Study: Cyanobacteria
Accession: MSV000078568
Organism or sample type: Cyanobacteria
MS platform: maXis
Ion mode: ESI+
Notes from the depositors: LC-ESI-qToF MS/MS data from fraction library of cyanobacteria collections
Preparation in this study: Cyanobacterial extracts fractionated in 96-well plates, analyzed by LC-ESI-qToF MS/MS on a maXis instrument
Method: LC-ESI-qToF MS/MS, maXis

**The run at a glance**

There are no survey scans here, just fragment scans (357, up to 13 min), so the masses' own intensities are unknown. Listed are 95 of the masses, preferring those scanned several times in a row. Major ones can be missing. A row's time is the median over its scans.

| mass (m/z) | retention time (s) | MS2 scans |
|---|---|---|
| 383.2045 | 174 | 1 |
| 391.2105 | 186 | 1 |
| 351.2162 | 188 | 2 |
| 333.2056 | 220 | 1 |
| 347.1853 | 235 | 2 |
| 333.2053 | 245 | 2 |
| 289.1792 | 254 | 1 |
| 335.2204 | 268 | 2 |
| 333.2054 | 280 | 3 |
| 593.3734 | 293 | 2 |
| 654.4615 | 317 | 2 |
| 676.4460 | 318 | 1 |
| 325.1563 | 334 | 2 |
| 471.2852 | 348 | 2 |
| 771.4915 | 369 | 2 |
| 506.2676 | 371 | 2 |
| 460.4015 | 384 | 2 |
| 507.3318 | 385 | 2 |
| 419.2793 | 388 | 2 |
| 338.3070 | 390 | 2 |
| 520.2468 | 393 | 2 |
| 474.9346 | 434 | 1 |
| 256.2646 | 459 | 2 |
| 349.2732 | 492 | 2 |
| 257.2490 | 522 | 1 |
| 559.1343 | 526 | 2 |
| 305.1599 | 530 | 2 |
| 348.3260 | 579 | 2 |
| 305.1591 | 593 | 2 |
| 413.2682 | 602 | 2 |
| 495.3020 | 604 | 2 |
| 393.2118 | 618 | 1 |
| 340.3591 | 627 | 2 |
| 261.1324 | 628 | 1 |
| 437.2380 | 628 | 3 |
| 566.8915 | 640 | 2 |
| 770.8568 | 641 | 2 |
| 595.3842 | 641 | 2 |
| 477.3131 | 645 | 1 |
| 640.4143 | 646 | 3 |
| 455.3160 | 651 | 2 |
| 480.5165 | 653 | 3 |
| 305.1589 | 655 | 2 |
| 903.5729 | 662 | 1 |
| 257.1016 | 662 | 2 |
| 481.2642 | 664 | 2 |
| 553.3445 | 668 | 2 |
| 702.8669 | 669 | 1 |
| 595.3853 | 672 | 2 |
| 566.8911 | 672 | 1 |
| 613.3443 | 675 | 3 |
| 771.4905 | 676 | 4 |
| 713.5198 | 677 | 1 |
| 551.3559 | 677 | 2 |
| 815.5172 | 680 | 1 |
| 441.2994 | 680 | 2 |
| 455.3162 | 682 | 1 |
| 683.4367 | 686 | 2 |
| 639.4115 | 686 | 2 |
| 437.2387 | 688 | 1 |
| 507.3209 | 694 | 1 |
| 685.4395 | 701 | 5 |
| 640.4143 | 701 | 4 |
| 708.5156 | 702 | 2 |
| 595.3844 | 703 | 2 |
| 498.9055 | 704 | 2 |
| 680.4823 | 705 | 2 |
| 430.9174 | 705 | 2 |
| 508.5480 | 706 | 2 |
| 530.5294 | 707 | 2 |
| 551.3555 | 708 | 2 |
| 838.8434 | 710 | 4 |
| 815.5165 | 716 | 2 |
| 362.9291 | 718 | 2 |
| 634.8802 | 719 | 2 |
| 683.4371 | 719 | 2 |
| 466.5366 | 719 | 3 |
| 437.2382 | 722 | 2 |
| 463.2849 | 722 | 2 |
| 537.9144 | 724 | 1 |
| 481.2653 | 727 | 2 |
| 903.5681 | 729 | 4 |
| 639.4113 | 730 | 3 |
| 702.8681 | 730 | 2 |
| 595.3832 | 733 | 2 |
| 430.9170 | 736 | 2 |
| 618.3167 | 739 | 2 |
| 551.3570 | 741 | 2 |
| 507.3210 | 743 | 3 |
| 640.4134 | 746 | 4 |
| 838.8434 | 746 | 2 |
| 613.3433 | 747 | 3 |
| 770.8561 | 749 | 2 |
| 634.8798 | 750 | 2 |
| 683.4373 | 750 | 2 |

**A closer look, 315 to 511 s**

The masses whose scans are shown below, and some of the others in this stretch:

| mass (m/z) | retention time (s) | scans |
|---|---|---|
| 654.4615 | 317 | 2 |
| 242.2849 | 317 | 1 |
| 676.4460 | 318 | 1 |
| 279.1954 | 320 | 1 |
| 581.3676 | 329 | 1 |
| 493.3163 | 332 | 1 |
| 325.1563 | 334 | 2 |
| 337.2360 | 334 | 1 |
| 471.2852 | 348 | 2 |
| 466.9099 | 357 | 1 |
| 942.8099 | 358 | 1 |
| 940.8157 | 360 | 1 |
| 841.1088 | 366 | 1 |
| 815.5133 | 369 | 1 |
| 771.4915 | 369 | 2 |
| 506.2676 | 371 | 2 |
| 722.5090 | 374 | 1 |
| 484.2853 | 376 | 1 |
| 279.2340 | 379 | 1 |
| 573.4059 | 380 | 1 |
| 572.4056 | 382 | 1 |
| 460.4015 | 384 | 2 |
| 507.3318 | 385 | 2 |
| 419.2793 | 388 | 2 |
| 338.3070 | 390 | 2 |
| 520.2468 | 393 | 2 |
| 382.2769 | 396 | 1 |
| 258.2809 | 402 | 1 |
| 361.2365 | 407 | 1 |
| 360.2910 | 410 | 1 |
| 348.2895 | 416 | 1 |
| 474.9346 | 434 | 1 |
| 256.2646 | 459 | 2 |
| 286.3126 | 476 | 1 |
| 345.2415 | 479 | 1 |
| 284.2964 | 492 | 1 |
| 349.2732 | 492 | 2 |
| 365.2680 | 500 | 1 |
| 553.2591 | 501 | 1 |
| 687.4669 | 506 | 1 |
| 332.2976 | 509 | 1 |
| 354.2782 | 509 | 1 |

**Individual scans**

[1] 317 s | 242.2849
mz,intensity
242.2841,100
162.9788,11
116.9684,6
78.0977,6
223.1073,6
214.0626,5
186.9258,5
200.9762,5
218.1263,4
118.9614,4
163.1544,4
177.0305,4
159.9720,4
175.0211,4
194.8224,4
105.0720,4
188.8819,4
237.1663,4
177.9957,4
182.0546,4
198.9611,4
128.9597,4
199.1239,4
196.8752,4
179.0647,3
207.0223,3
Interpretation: Ion formula probably C16H36N+. This scan alone may not settle the call.

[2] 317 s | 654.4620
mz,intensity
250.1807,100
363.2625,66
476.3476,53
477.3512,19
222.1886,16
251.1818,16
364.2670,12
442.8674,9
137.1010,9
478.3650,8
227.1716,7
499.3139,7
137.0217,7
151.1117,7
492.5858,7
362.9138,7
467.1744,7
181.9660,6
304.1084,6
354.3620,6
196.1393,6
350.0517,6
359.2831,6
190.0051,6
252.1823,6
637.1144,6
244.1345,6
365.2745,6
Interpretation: [M+H]+ of C37H59N5O5; probably dragonamide A, C#CCCCCC(C)C(=O)N(C)C(C(=O)N(C)C(C(=O)N(C)C(C(=O)N(C)C(Cc1ccccc1)C(N)=O)C(C)C)C(C)C)C(C)C or a near isomer. Estimated probability 0.71. Likely class: Carboxylic acids and derivatives.
Assigned peaks: 151.1117: C10H15O+; 196.1393: C5H18N5O3+; 244.1345: C15H18NO2+; 250.1807: C15H24NO2+; 354.3620: C20H44N5+; 365.2745: C16H37N4O5+; 499.3139: C29H43N2O5+ (loss of C8H17N3)

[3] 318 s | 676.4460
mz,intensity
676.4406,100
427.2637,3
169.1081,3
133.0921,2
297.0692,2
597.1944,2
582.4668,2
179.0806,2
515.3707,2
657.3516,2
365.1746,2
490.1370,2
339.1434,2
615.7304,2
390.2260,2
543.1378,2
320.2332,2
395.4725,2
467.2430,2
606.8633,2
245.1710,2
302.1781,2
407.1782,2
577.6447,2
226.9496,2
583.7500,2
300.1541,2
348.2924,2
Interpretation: Elutes with scan 2, and the two masses fit one molecule, C37H59N5O5, as [M+H]+ there and [M+Na]+ here. Tentatively dragonamide A, C#CCCCCC(C)C(=O)N(C)C(C(=O)N(C)C(C(=O)N(C)C(C(=O)N(C)C(Cc1ccccc1)C(N)=O)C(C)C)C(C)C)C(C)C or a related isomer (C37H59N5O5, [M+Na]+). Estimated probability 0.65. Likely class: Carboxylic acids and derivatives. Another ion of the same compound would help confirm this.
Assigned peaks: 169.1081: C7H13N4O+; 245.1710: C12H22N4Na+; 348.2924: C22H38NO2+; 407.1782: C23H28NaO5+; 676.4406: C37H59N5NaO5+ (precursor)

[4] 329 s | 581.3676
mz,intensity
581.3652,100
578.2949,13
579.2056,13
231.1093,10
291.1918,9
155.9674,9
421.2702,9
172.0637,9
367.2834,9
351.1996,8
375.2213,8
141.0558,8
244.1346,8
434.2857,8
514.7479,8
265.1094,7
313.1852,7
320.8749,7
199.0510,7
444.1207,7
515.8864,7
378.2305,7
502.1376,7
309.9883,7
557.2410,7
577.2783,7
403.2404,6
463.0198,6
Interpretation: Ion formula probably C30H54NaO9+. Another ion of the same compound would help confirm this.

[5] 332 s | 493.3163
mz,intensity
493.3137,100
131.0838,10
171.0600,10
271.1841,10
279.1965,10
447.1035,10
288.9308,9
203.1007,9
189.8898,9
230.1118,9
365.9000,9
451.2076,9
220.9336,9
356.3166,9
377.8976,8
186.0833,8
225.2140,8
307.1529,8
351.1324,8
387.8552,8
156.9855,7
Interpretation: The ion is C26H46NaO7+. Another ion of the same compound would help confirm this.

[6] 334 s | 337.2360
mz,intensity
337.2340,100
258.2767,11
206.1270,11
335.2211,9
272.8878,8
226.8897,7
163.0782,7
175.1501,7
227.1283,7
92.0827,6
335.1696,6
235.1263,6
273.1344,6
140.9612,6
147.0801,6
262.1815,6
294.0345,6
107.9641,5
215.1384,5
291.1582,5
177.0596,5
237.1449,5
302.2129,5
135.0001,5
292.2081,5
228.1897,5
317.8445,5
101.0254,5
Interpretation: Ion formula probably C20H33O4+. This scan alone may not settle the call.

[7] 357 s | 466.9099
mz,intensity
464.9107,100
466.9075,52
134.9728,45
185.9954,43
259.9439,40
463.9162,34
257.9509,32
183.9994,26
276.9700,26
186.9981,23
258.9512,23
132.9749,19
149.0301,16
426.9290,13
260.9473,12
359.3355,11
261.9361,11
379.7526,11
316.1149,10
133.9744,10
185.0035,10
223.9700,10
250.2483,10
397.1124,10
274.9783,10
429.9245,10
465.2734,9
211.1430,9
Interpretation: Reads as inorganic or metal-containing ion. Estimated probability 0.80.

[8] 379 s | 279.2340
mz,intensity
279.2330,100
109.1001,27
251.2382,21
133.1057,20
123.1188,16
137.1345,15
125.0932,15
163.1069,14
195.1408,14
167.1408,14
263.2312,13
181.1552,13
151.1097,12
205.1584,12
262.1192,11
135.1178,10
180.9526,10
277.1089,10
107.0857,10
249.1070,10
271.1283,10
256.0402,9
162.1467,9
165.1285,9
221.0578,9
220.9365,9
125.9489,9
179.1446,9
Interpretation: Ion formula probably C18H31O2+.

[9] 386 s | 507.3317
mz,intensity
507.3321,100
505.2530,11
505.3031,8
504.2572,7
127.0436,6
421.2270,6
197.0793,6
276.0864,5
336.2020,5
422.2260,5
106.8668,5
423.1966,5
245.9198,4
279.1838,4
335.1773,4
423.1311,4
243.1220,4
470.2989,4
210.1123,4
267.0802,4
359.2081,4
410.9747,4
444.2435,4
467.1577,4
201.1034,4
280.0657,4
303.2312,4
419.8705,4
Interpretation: Ion formula probably C29H47O7+. This scan alone may not settle the call.

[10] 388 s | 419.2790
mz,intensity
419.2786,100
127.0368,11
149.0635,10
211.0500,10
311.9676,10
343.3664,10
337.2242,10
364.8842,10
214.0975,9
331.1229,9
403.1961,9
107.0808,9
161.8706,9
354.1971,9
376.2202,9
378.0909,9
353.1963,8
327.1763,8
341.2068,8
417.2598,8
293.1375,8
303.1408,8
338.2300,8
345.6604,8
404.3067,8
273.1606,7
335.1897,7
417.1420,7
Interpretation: Ion formula probably C23H40NaO5+. Another ion of the same compound would help confirm this.

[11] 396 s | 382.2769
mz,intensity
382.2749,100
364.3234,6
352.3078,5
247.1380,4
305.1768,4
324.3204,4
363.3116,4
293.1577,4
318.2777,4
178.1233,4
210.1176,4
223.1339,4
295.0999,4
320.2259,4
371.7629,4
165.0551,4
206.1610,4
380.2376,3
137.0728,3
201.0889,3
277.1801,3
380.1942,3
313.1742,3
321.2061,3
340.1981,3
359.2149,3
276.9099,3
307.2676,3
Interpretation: Ion formula probably C20H41NNaO2S+. Another ion of the same compound would help confirm this.

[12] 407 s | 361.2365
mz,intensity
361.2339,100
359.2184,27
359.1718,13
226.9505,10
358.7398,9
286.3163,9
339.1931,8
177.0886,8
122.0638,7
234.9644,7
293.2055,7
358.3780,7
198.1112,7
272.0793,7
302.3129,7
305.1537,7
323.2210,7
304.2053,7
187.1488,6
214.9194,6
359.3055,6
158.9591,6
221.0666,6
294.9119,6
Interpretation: Ion formula probably C22H33O4+. Another ion of the same compound would help confirm this.

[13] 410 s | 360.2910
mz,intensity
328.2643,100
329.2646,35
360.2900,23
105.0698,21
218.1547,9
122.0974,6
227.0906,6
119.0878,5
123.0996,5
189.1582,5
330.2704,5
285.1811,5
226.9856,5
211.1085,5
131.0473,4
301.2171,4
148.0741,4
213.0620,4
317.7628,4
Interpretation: Tentatively Hermitamide A, CCCCCCCC(CC=CCCC(=O)NCCc1ccccc1)OC or a related isomer (C23H37NO2, [M+H]+). Estimated probability 0.66. Likely class: Fatty Acyls.
Assigned peaks: 105.0698: C8H9+; 122.0974: C8H12N+; 131.0473: C9H7O+; 148.0741: C9H10NO+; 218.1547: C14H20NO+ (loss of C9H18O); 301.2171: C20H29O2+ (loss of C3H9N); 328.2643: C22H34NO+ (loss of CH4O); 360.2900: C23H38NO2+ (precursor)

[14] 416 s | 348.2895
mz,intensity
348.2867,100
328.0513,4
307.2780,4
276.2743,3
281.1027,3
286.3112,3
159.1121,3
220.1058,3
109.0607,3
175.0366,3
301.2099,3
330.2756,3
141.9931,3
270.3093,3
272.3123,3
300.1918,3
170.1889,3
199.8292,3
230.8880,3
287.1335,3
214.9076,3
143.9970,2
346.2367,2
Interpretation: Ion formula probably C22H38NO2+. This scan alone may not settle the call.

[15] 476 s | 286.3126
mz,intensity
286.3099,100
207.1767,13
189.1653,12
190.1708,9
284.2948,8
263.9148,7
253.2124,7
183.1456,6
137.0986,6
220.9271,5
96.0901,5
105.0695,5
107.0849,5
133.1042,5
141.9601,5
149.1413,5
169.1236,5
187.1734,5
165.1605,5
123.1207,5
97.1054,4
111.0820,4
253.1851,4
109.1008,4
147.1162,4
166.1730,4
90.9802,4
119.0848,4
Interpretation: Ion formula probably C18H40NO+. This scan alone may not settle the call.

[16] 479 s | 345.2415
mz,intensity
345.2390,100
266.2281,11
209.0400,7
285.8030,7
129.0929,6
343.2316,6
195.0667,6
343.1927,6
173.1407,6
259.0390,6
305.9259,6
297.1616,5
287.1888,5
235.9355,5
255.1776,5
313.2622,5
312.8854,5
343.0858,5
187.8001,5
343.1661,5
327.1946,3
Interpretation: Ion formula probably C22H33O3+. This scan alone may not settle the call.

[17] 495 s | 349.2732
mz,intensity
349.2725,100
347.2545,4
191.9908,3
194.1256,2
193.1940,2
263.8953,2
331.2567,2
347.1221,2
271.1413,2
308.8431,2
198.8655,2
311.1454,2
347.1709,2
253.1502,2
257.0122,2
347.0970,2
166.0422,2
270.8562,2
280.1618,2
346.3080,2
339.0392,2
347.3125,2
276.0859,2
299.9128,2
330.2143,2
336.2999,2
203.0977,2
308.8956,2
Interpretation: Ion formula probably C22H37O3+. This scan alone may not settle the call.

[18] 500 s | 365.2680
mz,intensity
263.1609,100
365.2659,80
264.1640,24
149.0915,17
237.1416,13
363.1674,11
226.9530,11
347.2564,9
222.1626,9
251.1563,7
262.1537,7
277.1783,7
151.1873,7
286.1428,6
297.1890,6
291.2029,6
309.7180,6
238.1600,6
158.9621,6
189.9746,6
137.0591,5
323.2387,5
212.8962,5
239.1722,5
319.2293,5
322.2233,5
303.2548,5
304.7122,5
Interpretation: Ion formula probably C22H37O4+. Estimated probability 0.52.
Chance of each structure for C22H36O4 [M+H]+: dipropan-2-yl 2-(dicyclohexylmethylidene)propanedioate, CC(C)OC(=O)C(C(=O)OC(C)C)=C(C1CCCCC1)C1CCCCC1 0.05; dipropyl 2-(dicyclohexylmethylidene)propanedioate, CCCOC(=O)C(C(=O)OCCC)=C(C1CCCCC1)C1CCCCC1 0.05; none of these 0.90
Assigned peaks: 137.0591: C8H9O2+; 263.1609: C16H23O3+ (loss of C6H14O); 277.1783: C17H25O3+ (loss of C5H12O); 319.2293: C20H31O3+ (loss of C2H6O); 347.2564: C22H35O3+ (loss of H2O); 365.2659: C22H37O4+ (precursor)

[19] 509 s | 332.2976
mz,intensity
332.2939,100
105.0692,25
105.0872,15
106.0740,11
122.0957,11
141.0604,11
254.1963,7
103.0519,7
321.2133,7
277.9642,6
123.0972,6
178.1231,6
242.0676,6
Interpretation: Tentatively phenylethylamide 331, CCCCCCCCCCCCCC(=O)NCCc1ccccc1 or a related isomer (C22H37NO, [M+H]+).

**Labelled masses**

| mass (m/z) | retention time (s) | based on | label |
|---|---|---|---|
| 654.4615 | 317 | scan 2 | likely dragonamide A or an isomer, C37H59N5O5 [M+H]+ |
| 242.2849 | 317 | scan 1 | tentatively C16H36N+ |
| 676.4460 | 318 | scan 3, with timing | probably [M+Na]+ of the molecule that gives 654.4615 (likely dragonamide A or an isomer) |
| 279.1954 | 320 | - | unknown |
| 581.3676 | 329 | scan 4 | tentatively C30H54NaO9+ |
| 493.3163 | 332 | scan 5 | probably C26H46NaO7+ |
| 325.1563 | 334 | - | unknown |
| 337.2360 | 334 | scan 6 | tentatively C20H33O4+ |
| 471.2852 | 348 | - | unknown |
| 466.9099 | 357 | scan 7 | probably an inorganic or metal-containing ion |
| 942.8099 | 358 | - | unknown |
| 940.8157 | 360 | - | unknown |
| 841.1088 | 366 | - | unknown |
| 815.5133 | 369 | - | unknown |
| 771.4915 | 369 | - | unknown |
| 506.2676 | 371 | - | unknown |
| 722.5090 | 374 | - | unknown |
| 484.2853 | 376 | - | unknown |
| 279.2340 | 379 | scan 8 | tentatively C18H31O2+ |
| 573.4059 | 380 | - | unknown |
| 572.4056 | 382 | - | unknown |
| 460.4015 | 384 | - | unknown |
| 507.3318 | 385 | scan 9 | tentatively C29H47O7+ |
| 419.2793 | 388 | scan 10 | tentatively C23H40NaO5+ |
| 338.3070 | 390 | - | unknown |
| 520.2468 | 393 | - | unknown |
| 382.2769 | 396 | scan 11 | tentatively C20H41NNaO2S+ |
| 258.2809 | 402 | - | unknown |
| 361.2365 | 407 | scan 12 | tentatively C22H33O4+ |
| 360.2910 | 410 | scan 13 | tentatively Hermitamide A or an isomer, C23H37NO2 [M+H]+ |
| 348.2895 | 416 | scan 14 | tentatively C22H38NO2+ |
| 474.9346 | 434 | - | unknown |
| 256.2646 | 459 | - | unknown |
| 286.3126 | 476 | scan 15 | tentatively C18H40NO+ |
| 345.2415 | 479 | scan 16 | tentatively C22H33O3+ |
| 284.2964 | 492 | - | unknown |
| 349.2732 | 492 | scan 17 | tentatively C22H37O3+ |
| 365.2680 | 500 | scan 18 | tentatively C22H37O4+ |
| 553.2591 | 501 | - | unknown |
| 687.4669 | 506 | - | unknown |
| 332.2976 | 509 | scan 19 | tentatively phenylethylamide 331 or an isomer, C22H37NO [M+H]+ |
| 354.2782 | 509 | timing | probably [M+Na]+ of the molecule that gives 332.2976 (tentatively phenylethylamide 331 or an isomer) |

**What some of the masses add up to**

- At 317 s, 2 masses probably come from one molecule, likely dragonamide A or an isomer (C37H59N5O5): 654.4615 [M+H]+ and 676.4460 [M+Na]+.
- At 509 s, 2 masses probably come from one molecule, tentatively phenylethylamide 331 or an isomer (C22H37NO): 332.2976 [M+H]+ and 354.2782 [M+Na]+.